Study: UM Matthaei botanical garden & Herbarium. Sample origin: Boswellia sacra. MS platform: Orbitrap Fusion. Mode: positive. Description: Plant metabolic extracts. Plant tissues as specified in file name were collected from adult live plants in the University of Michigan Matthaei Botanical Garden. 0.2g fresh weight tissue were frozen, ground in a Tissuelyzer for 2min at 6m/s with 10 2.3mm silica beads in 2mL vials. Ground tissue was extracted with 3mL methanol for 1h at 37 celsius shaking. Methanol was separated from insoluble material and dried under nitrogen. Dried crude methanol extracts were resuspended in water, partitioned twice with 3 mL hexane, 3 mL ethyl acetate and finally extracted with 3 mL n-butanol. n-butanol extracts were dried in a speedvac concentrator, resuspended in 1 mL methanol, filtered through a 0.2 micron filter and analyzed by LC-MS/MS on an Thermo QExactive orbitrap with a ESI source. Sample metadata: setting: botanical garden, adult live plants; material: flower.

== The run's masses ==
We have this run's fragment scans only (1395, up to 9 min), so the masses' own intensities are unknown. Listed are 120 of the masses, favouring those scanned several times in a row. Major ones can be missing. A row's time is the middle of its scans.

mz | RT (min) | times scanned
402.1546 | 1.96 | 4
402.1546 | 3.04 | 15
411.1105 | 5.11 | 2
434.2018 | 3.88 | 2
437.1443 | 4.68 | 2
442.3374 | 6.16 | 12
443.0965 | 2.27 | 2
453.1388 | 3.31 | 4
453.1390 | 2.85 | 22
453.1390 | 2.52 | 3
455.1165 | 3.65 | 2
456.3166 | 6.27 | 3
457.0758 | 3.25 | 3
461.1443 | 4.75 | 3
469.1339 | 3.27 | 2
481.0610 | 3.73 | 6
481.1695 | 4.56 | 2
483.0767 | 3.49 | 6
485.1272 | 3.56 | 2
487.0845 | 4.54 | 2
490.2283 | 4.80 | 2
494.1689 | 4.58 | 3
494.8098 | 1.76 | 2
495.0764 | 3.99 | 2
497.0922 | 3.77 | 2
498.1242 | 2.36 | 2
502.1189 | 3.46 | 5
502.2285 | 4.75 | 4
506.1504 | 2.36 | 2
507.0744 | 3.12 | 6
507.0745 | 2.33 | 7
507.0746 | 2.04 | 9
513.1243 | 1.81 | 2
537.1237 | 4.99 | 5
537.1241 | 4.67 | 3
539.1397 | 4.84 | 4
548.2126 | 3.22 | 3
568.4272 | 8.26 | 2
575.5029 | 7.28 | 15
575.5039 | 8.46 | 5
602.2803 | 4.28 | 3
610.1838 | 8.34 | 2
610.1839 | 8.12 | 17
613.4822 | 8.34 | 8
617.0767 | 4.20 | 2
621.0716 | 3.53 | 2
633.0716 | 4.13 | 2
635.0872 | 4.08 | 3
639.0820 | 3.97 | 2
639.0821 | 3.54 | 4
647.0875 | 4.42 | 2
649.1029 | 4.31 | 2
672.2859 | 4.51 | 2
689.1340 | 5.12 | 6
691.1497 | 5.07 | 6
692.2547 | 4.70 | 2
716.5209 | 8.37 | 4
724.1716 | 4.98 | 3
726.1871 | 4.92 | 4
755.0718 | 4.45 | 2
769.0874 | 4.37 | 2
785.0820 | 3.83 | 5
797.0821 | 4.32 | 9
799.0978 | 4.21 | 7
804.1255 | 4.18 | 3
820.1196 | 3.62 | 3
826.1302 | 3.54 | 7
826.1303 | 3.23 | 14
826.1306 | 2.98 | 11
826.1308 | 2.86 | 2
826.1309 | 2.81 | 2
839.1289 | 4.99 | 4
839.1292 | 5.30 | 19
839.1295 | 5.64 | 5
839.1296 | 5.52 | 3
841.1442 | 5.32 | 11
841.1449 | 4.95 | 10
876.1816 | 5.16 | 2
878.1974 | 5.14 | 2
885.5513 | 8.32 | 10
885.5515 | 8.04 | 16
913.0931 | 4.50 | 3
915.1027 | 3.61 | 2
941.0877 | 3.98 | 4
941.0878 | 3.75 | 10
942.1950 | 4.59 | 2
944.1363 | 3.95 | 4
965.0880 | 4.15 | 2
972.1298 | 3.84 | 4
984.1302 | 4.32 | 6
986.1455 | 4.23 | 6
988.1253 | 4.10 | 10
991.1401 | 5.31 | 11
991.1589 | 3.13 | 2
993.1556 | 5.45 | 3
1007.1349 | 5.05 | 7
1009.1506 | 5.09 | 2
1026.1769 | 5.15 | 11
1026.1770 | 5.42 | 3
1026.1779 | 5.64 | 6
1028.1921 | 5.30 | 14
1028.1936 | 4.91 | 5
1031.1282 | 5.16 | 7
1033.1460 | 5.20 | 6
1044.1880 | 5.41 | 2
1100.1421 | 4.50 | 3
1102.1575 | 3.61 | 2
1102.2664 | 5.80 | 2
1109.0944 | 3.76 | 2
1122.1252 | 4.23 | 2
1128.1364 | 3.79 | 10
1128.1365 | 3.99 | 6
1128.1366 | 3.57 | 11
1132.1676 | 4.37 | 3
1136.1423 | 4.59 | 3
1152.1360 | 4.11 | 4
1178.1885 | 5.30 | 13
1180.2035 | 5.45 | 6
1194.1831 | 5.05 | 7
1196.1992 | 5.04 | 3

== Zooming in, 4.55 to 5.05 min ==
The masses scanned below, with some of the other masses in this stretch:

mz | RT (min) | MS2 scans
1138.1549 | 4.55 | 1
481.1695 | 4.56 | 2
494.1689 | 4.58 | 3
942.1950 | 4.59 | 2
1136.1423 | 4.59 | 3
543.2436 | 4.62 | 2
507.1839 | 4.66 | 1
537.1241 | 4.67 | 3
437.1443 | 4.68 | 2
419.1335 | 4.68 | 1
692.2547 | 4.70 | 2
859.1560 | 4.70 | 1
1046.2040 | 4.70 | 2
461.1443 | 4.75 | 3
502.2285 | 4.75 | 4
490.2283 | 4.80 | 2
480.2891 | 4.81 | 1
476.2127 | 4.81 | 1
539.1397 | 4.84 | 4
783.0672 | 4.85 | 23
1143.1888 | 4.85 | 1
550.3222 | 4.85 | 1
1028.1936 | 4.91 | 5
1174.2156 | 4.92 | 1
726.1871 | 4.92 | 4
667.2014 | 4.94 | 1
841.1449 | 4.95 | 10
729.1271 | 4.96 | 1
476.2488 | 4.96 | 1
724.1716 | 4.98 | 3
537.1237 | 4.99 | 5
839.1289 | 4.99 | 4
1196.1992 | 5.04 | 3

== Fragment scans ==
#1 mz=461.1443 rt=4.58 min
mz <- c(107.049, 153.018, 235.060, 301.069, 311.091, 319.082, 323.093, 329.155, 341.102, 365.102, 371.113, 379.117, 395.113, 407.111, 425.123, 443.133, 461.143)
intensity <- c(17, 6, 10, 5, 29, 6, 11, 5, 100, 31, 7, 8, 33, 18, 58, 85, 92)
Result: Composition C23H25O10+; not identified further. Estimated probability 1.00.
Peaks:
- m/z 107.049 C7H7O+
- m/z 153.018 C7H5O4+
- m/z 235.060 C12H11O5+
- m/z 311.091 C18H15O5+
- m/z 319.082 C16H15O7+
- m/z 341.102 C19H17O6+
- m/z 365.102 C21H17O6+
- m/z 371.113 C20H19O7+ (loss of C3H6O3)
- m/z 379.117 C22H19O6+
- m/z 395.113 C22H19O7+
- m/z 407.111 C23H19O7+ (loss of 3 H2O)
- m/z 425.123 C23H21O8+ (loss of 2 H2O)
- m/z 443.133 C23H23O9+ (loss of H2O)
- m/z 461.143 C23H25O10+ (precursor)

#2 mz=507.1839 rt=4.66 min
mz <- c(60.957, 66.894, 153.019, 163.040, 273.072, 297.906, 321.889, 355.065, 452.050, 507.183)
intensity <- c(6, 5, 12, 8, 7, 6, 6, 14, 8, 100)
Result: Ion formula probably C23H32NaO11+.

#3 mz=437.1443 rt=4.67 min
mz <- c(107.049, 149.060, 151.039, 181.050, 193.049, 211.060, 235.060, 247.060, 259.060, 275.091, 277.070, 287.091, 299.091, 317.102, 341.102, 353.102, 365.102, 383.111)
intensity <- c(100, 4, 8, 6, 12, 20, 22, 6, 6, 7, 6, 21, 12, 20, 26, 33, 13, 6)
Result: Likely Nothofagin, O=C(CCc1ccc(O)cc1)c1c(O)cc(O)c(C2OC(CO)C(O)C(O)C2O)c1O or a close isomer (C21H24O10, [M+H]+). Estimated probability 0.74. Likely class: Linear 1,3-diarylpropanoids.
Peaks:
- m/z 107.049 C7H7O+
- m/z 149.060 C9H9O2+
- m/z 151.039 C8H7O3+
- m/z 181.050 C9H9O4+
- m/z 193.049 C10H9O4+
- m/z 211.060 C10H11O5+
- m/z 235.060 C12H11O5+
- m/z 247.060 C13H11O5+
- m/z 259.060 C14H11O5+
- m/z 275.091 C15H15O5+
- m/z 277.070 C14H13O6+
- m/z 287.091 C16H15O5+
- m/z 299.091 C17H15O5+
- m/z 317.102 C17H17O6+
- m/z 341.102 C19H17O6+
- m/z 353.102 C20H17O6+
- m/z 365.102 C21H17O6+
- m/z 383.111 C21H19O7+ (loss of 3 H2O)
Ranked candidates for C21H24O10 [M+H]+:
- Nothofagin, O=C(CCc1ccc(O)cc1)c1c(O)cc(O)c(C2OC(CO)C(O)C(O)C2O)c1O, p=0.47
- Phloridzin, O=C(CCc1ccc(O)cc1)c1c(O)cc(O)cc1OC1OC(CO)C(O)C(O)C1O, p=0.03
- something else, p=0.50

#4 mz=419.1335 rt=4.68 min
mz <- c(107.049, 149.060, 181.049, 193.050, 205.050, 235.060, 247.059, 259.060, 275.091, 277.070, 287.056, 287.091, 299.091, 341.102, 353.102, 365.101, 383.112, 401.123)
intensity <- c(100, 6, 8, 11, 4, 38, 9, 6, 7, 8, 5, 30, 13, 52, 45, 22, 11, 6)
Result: Appears at about the same time as scan 3, and together they fit one molecule, C21H24O10, as [M+H]+ there and [M+H-H2O]+ here. Likely Nothofagin, O=C(CCc1ccc(O)cc1)c1c(O)cc(O)c(C2OC(CO)C(O)C(O)C2O)c1O or a close isomer (C21H24O10, [M+H-H2O]+). Estimated probability 0.82. Likely class: Linear 1,3-diarylpropanoids.
Peaks:
- m/z 107.049 C7H7O+
- m/z 149.060 C9H9O2+
- m/z 181.049 C9H9O4+
- m/z 193.050 C10H9O4+
- m/z 205.050 C11H9O4+
- m/z 235.060 C12H11O5+
- m/z 259.060 C14H11O5+
- m/z 275.091 C15H15O5+
- m/z 277.070 C14H13O6+
- m/z 287.056 C15H11O6+
- m/z 287.091 C16H15O5+
- m/z 299.091 C17H15O5+
- m/z 341.102 C19H17O6+ (loss of C2H6O3)
- m/z 353.102 C20H17O6+
- m/z 365.101 C21H17O6+ (loss of 3 H2O)
- m/z 383.112 C21H19O7+ (loss of 2 H2O)
- m/z 401.123 C21H21O8+ (loss of H2O)
Ranked candidates for C21H24O10 [M+H-H2O]+:
- Nothofagin, O=C(CCc1ccc(O)cc1)c1c(O)cc(O)c(C2OC(CO)C(O)C(O)C2O)c1O, p=0.36
- Phloridzin, O=C(CCc1ccc(O)cc1)c1c(O)cc(O)cc1OC1OC(CO)C(O)C(O)C1O, p=0.04
- something else, p=0.60

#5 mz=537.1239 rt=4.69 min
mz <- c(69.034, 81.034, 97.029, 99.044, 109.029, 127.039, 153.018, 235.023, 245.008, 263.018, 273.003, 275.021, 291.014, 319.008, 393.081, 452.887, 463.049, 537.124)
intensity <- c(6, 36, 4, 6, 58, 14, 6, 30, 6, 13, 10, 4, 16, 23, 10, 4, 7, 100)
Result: Ion formula probably C24H25O14+. Estimated probability 0.81.
Peaks:
- m/z 69.034 C4H5O+
- m/z 81.034 C5H5O+
- m/z 97.029 C5H5O2+
- m/z 99.044 C5H7O2+
- m/z 109.029 C6H5O2+
- m/z 153.018 C7H5O4+
- m/z 235.023 C11H7O6+
- m/z 263.018 C12H7O7+
- m/z 291.014 C13H7O8+
- m/z 393.081 C18H17O10+
- m/z 463.049 C20H15O13+ (loss of C4H10O)
- m/z 537.124 C24H25O14+ (precursor)

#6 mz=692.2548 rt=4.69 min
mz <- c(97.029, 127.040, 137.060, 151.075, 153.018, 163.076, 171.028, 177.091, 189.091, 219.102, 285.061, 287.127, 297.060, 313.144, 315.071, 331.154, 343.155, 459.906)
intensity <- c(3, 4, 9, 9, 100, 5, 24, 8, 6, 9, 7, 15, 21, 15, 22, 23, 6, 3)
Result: Likely formula C33H38O15 ([M+NH4]+, ion C33H42NO15+). Estimated probability 0.99. Likely class: 2-arylbenzofuran flavonoids.
Peaks:
- m/z 137.060 C8H9O2+
- m/z 151.075 C9H11O2+
- m/z 153.018 C7H5O4+
- m/z 163.076 C10H11O2+
- m/z 171.028 C7H7O5+
- m/z 177.091 C11H13O2+
- m/z 189.091 C12H13O2+
- m/z 219.102 C13H15O3+
- m/z 285.061 C12H13O8+
- m/z 287.127 C17H19O4+
- m/z 297.060 C13H13O8+
- m/z 313.144 C19H21O4+
- m/z 315.071 C13H15O9+
- m/z 331.154 C19H23O5+
- m/z 343.155 C20H23O5+

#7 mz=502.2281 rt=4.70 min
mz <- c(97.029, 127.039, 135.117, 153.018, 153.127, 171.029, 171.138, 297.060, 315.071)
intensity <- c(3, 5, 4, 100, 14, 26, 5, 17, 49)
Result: Likely formula C23H32O11 ([M+NH4]+, ion C23H36NO11+). Estimated probability 0.99. Likely class: Benzene and substituted derivatives.
Peaks:
- m/z 153.018 C7H5O4+
- m/z 153.127 C10H17O+
- m/z 171.029 C7H7O5+
- m/z 171.138 C10H19O2+
- m/z 297.060 C13H13O8+
- m/z 315.071 C13H15O9+
Ranked candidates for C23H32O11 [M+NH4]+:
- CC1(C)OC2(C)CCC1CC2OC1OC(COC(=O)c2cc(O)c(O)c(O)c2)C(O)C(O)C1O, p=0.24
- CC(C)(O)C1CC=C(COC2OC(COC(=O)c3cc(O)c(O)c(O)c3)C(O)C(O)C2O)CC1, p=0.05
- something else, p=0.71

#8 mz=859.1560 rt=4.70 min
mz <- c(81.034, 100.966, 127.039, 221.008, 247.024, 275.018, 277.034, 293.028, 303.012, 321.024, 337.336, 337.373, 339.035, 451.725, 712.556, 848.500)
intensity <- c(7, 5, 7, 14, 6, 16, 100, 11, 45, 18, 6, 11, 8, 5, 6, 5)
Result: Ion formula probably C38H35O23+. Estimated probability 0.59.
Peaks:
- m/z 81.034 C5H5O+
- m/z 247.024 C12H7O6+
- m/z 275.018 C13H7O7+
- m/z 277.034 C13H9O7+
- m/z 293.028 C13H9O8+
- m/z 321.024 C14H9O9+
- m/z 339.035 C14H11O10+

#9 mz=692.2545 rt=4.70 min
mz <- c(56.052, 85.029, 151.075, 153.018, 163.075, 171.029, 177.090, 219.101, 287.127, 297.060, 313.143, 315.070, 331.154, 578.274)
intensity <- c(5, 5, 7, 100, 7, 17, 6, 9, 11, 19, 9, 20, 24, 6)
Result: Likely formula C33H38O15 ([M+NH4]+, ion C33H42NO15+). Estimated probability 0.98. Likely class: 2-arylbenzofuran flavonoids.
Peaks:
- m/z 85.029 C4H5O2+
- m/z 151.075 C9H11O2+
- m/z 153.018 C7H5O4+
- m/z 163.075 C10H11O2+
- m/z 171.029 C7H7O5+
- m/z 177.090 C11H13O2+
- m/z 219.101 C13H15O3+
- m/z 287.127 C17H19O4+
- m/z 297.060 C13H13O8+
- m/z 313.143 C19H21O4+
- m/z 315.070 C13H15O9+
- m/z 331.154 C19H23O5+

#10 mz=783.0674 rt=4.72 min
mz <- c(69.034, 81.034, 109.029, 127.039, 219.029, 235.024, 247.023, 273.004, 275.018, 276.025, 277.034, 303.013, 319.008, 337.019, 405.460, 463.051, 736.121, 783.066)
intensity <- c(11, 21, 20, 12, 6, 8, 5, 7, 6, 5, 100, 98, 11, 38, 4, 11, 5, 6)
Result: Composition C34H23O22+; not identified further. Estimated probability 0.99. Likely class: Tannins.
Peaks:
- m/z 69.034 C4H5O+
- m/z 81.034 C5H5O+
- m/z 109.029 C6H5O2+
- m/z 219.029 C11H7O5+
- m/z 235.024 C11H7O6+
- m/z 247.023 C12H7O6+
- m/z 275.018 C13H7O7+
- m/z 277.034 C13H9O7+
- m/z 337.019 C14H9O10+
- m/z 463.051 C20H15O13+
- m/z 783.066 C34H23O22+ (precursor)

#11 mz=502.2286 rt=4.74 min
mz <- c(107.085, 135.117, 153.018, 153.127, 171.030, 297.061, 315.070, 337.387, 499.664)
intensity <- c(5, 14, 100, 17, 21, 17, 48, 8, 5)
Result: Likely formula C23H32O11 ([M+NH4]+, ion C23H36NO11+). Estimated probability 0.99. Likely class: Benzene and substituted derivatives.
Peaks:
- m/z 107.085 C8H11+
- m/z 135.117 C10H15+
- m/z 153.018 C7H5O4+
- m/z 153.127 C10H17O+
- m/z 171.030 C7H7O5+
- m/z 297.061 C13H13O8+
- m/z 315.070 C13H15O9+
Ranked candidates for C23H32O11 [M+NH4]+:
- CC1(C)OC2(C)CCC1CC2OC1OC(COC(=O)c2cc(O)c(O)c(O)c2)C(O)C(O)C1O, p=0.24
- CC(C)(O)C1CC=C(COC2OC(COC(=O)c3cc(O)c(O)c(O)c3)C(O)C(O)C2O)CC1, p=0.05
- something else, p=0.71

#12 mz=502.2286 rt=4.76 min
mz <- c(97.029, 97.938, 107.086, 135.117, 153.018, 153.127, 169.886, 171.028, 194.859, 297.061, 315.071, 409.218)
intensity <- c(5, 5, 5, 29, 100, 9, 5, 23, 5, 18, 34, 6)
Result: Likely formula C23H32O11 ([M+NH4]+, ion C23H36NO11+). Estimated probability 0.98. Likely class: Benzene and substituted derivatives.
Peaks:
- m/z 97.029 C5H5O2+
- m/z 107.086 C8H11+
- m/z 135.117 C10H15+
- m/z 153.018 C7H5O4+
- m/z 153.127 C10H17O+
- m/z 171.028 C7H7O5+
- m/z 297.061 C13H13O8+
- m/z 315.071 C13H15O9+
Ranked candidates for C23H32O11 [M+NH4]+:
- CC1(C)OC2(C)CCC1CC2OC1OC(COC(=O)c2cc(O)c(O)c(O)c2)C(O)C(O)C1O, p=0.24
- CC(C)(O)C1CC=C(COC2OC(COC(=O)c3cc(O)c(O)c(O)c3)C(O)C(O)C2O)CC1, p=0.05
- something else, p=0.71

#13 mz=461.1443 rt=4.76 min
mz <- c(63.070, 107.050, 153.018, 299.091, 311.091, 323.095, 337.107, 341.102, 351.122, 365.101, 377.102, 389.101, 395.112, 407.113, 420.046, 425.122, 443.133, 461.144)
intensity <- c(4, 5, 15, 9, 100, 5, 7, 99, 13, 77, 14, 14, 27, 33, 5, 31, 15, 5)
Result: Composition C23H25O10+; not identified further. Estimated probability 1.00.
Peaks:
- m/z 153.018 C7H5O4+
- m/z 299.091 C17H15O5+
- m/z 311.091 C18H15O5+
- m/z 337.107 C20H17O5+
- m/z 341.102 C19H17O6+
- m/z 351.122 C21H19O5+
- m/z 365.101 C21H17O6+
- m/z 377.102 C22H17O6+
- m/z 389.101 C23H17O6+
- m/z 395.112 C22H19O7+
- m/z 407.113 C23H19O7+ (loss of 3 H2O)
- m/z 425.122 C23H21O8+ (loss of 2 H2O)
- m/z 443.133 C23H23O9+ (loss of H2O)
- m/z 461.144 C23H25O10+ (precursor)

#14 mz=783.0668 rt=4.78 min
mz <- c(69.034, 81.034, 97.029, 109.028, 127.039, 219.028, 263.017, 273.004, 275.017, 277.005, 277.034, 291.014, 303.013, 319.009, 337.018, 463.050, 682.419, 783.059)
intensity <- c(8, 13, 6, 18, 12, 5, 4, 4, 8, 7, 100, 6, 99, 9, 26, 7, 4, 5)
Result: Likely formula C34H22O22 ([M+H]+, ion C34H23O22+). Estimated probability 0.71. Likely class: Tannins.
Peaks:
- m/z 69.034 C4H5O+
- m/z 81.034 C5H5O+
- m/z 97.029 C5H5O2+
- m/z 109.028 C6H5O2+
- m/z 219.028 C11H7O5+
- m/z 277.034 C13H9O7+
- m/z 291.014 C13H7O8+
- m/z 337.018 C14H9O10+
- m/z 463.050 C20H15O13+
- m/z 783.059 C34H23O22+ (precursor)

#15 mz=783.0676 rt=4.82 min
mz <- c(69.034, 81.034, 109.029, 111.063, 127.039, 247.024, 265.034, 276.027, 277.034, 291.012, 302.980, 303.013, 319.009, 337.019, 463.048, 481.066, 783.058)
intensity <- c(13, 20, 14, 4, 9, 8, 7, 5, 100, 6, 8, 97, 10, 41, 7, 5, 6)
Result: Composition C34H23O22+; not identified further. Estimated probability 0.99. Likely class: Tannins.
Peaks:
- m/z 69.034 C4H5O+
- m/z 81.034 C5H5O+
- m/z 109.029 C6H5O2+
- m/z 247.024 C12H7O6+
- m/z 265.034 C12H9O7+
- m/z 277.034 C13H9O7+
- m/z 337.019 C14H9O10+

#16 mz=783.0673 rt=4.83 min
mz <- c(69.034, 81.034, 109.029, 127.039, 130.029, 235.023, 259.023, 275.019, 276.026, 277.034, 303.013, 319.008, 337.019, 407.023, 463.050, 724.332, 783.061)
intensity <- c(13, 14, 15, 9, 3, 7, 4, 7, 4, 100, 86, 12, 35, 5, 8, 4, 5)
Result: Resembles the [M+H]+ spectrum of Pedunculagin (O=CC1OC(=O)c2cc(O)c(O)c(O)c2-c2c(cc(O)c(O)c2O)C(=O)OC1C1OC(=O)c2cc(O)c(O)c(O)c2-c2c(cc(O)c(O)c2O)C(=O)OCC1O, m/z 785.0832); the precursor differs by -H2. Formula C34H22O22, [M+H]+. The formula is firmer than the structure.
Peaks:
- m/z 69.034 C4H5O+
- m/z 81.034 C5H5O+
- m/z 259.023 C13H7O6+
- m/z 275.019 C13H7O7+
- m/z 277.034 C13H9O7+
- m/z 463.050 C20H15O13+
- m/z 783.061 C34H23O22+ (precursor)

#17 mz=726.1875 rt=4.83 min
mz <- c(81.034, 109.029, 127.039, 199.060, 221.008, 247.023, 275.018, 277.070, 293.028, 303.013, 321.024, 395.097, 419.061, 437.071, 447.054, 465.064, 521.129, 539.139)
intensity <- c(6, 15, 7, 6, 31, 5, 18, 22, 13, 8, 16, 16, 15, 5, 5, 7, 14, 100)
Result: Composition C31H36NO19+; not identified further. Estimated probability 0.99.
Peaks:
- m/z 81.034 C5H5O+
- m/z 109.029 C6H5O2+
- m/z 199.060 C9H11O5+
- m/z 247.023 C12H7O6+
- m/z 275.018 C13H7O7+
- m/z 277.070 C14H13O6+
- m/z 293.028 C13H9O8+
- m/z 321.024 C14H9O9+
- m/z 395.097 C18H19O10+
- m/z 419.061 C19H15O11+
- m/z 437.071 C19H17O12+
- m/z 447.054 C20H15O12+
- m/z 521.129 C24H25O13+
- m/z 539.139 C24H27O14+

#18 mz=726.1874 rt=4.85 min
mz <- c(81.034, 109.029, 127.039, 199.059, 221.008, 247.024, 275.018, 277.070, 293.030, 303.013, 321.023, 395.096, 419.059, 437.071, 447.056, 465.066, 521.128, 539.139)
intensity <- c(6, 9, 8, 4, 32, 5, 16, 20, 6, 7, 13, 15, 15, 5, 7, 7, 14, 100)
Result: Likely formula C31H32O19 ([M+NH4]+, ion C31H36NO19+). Estimated probability 0.98.
Peaks:
- m/z 81.034 C5H5O+
- m/z 109.029 C6H5O2+
- m/z 199.059 C9H11O5+
- m/z 247.024 C12H7O6+
- m/z 275.018 C13H7O7+
- m/z 277.070 C14H13O6+
- m/z 293.030 C13H9O8+
- m/z 321.023 C14H9O9+
- m/z 395.096 C18H19O10+
- m/z 437.071 C19H17O12+
- m/z 447.056 C20H15O12+
- m/z 465.066 C20H17O13+
- m/z 521.128 C24H25O13+
- m/z 539.139 C24H27O14+

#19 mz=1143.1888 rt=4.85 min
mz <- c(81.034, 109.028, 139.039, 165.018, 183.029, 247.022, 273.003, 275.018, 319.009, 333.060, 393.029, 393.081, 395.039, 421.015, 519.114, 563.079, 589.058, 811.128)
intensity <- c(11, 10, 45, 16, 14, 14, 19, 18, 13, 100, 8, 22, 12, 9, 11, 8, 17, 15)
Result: Low-mass fragments fit 139.039 C7H7O3+, 109.028 C6H5O2+, 81.034 C5H5O+.

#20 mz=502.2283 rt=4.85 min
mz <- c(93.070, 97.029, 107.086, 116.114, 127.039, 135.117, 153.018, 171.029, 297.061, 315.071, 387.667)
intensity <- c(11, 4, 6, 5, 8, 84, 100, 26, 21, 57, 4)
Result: Likely formula C23H32O11 ([M+NH4]+, ion C23H36NO11+). Estimated probability 0.97. Likely class: Benzene and substituted derivatives.
Peaks:
- m/z 93.070 C7H9+
- m/z 97.029 C5H5O2+
- m/z 107.086 C8H11+
- m/z 135.117 C10H15+
- m/z 153.018 C7H5O4+
- m/z 171.029 C7H7O5+
- m/z 297.061 C13H13O8+
- m/z 315.071 C13H15O9+
Ranked candidates for C23H32O11 [M+NH4]+:
- CC1(C)OC2(C)CCC1CC2OC1OC(COC(=O)c2cc(O)c(O)c(O)c2)C(O)C(O)C1O, p=0.24
- CC(C)(O)C1CC=C(COC2OC(COC(=O)c3cc(O)c(O)c(O)c3)C(O)C(O)C2O)CC1, p=0.05
- something else, p=0.71

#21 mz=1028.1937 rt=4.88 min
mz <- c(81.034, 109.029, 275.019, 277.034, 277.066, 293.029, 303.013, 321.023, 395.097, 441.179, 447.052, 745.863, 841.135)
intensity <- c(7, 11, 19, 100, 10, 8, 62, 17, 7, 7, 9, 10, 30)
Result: Composition C45H42NO27+; not identified further. Estimated probability 0.95. Likely class: Tannins.
Peaks:
- m/z 81.034 C5H5O+
- m/z 109.029 C6H5O2+
- m/z 275.019 C13H7O7+
- m/z 277.034 C13H9O7+
- m/z 293.029 C13H9O8+
- m/z 321.023 C14H9O9+
- m/z 395.097 C18H19O10+
- m/z 841.135 C37H31NO22+•

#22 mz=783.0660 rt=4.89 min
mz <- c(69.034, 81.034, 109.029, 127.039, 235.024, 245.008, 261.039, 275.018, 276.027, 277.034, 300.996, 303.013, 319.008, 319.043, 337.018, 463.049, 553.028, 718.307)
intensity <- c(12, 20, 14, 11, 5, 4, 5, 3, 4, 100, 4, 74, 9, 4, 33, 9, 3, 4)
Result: Composition C34H23O22+; not identified further. Estimated probability 0.99. Likely class: Tannins.
Peaks:
- m/z 69.034 C4H5O+
- m/z 81.034 C5H5O+
- m/z 109.029 C6H5O2+
- m/z 235.024 C11H7O6+
- m/z 261.039 C13H9O6+
- m/z 277.034 C13H9O7+
- m/z 337.018 C14H9O10+
- m/z 463.049 C20H15O13+

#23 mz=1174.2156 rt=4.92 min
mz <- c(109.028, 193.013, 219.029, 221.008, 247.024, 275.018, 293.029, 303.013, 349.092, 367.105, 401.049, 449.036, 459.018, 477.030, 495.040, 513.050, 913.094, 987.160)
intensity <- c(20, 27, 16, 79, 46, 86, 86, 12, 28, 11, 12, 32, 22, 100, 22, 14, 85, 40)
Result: Low-mass fragments fit 109.028 C6H5O2+.

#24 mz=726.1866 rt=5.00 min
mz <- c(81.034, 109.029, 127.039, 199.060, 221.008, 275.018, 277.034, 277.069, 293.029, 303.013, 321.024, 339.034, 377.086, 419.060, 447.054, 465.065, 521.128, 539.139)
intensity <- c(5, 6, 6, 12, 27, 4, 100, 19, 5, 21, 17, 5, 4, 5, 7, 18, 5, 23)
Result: Likely formula C31H32O19 ([M+NH4]+, ion C31H36NO19+). Estimated probability 0.99.
Peaks:
- m/z 81.034 C5H5O+
- m/z 109.029 C6H5O2+
- m/z 199.060 C9H11O5+
- m/z 275.018 C13H7O7+
- m/z 277.034 C13H9O7+
- m/z 293.029 C13H9O8+
- m/z 321.024 C14H9O9+
- m/z 339.034 C14H11O10+
- m/z 377.086 C18H17O9+
- m/z 419.060 C19H15O11+
- m/z 447.054 C20H15O12+
- m/z 465.065 C20H17O13+
- m/z 521.128 C24H25O13+
- m/z 539.139 C24H27O14+

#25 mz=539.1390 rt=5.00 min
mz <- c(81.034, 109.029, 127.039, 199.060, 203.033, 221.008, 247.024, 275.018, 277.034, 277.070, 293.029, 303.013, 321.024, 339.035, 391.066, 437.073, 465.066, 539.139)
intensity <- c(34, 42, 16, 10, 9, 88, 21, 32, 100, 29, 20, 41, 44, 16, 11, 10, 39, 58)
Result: The ion is best explained as C24H27O14+.
Peaks:
- m/z 81.034 C5H5O+
- m/z 109.029 C6H5O2+
- m/z 199.060 C9H11O5+
- m/z 203.033 C11H7O4+
- m/z 247.024 C12H7O6+
- m/z 275.018 C13H7O7+
- m/z 277.034 C13H9O7+
- m/z 277.070 C14H13O6+
- m/z 293.029 C13H9O8+
- m/z 321.024 C14H9O9+
- m/z 339.035 C14H11O10+
- m/z 391.066 C18H15O10+
- m/z 437.073 C19H17O12+
- m/z 465.066 C20H17O13+ (loss of C4H10O)
- m/z 539.139 C24H27O14+ (precursor)

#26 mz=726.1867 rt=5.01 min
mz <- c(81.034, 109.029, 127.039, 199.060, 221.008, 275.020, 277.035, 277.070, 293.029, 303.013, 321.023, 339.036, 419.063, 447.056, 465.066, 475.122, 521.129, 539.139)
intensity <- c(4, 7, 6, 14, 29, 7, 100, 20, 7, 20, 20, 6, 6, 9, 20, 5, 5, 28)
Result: Composition C31H36NO19+; not identified further. Estimated probability 0.99.
Peaks:
- m/z 81.034 C5H5O+
- m/z 109.029 C6H5O2+
- m/z 199.060 C9H11O5+
- m/z 277.035 C13H9O7+
- m/z 277.070 C14H13O6+
- m/z 293.029 C13H9O8+
- m/z 321.023 C14H9O9+
- m/z 447.056 C20H15O12+
- m/z 465.066 C20H17O13+
- m/z 475.122 C23H23O11+
- m/z 521.129 C24H25O13+
- m/z 539.139 C24H27O14+

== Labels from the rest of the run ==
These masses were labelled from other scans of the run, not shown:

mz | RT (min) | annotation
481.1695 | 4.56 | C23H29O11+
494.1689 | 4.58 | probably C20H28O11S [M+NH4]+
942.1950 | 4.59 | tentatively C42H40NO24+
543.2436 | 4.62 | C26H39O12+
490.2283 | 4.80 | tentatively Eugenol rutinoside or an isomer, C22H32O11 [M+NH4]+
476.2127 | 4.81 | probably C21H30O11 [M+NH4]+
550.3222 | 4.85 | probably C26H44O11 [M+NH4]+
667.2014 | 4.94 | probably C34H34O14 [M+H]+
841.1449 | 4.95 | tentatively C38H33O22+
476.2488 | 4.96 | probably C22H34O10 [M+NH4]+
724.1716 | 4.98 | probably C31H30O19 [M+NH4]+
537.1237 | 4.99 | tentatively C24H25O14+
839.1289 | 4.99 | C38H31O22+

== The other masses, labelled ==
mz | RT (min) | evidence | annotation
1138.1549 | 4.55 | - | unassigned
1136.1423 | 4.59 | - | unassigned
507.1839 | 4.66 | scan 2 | tentatively C23H32NaO11+
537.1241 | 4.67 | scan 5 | tentatively C24H25O14+
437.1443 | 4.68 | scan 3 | likely Nothofagin or an isomer, C21H24O10 [M+H]+
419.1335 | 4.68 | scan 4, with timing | probably [M+H-H2O]+ of the molecule that gives 437.1443 (likely Nothofagin or an isomer)
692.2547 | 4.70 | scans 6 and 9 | probably C33H38O15 [M+NH4]+
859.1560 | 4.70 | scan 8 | tentatively C38H35O23+
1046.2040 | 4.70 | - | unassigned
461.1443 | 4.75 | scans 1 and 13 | C23H25O10+
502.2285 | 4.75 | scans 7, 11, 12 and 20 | probably C23H32O11 [M+NH4]+
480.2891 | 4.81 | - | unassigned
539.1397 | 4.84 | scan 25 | C24H27O14+
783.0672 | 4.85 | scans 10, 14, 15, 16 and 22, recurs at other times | probably C34H22O22 [M+H]+ (perhaps background, or a peak's tail)
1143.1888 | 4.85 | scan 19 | unassigned
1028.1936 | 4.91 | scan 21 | C45H42NO27+
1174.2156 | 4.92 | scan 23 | unassigned
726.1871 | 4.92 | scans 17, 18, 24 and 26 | probably C31H32O19 [M+NH4]+
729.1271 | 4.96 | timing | probably [M+Na]+ of the molecule that gives 724.1716 (C31H30O19)
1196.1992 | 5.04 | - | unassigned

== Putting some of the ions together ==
- At 4.68 min, 2 masses probably come from one molecule, likely Nothofagin or an isomer (C21H24O10): 437.1443 [M+H]+ and 419.1335 [M+H-H2O]+.
- At 4.98 min, 2 masses probably come from one molecule, C31H30O19: 724.1716 [M+NH4]+ and 729.1271 [M+Na]+.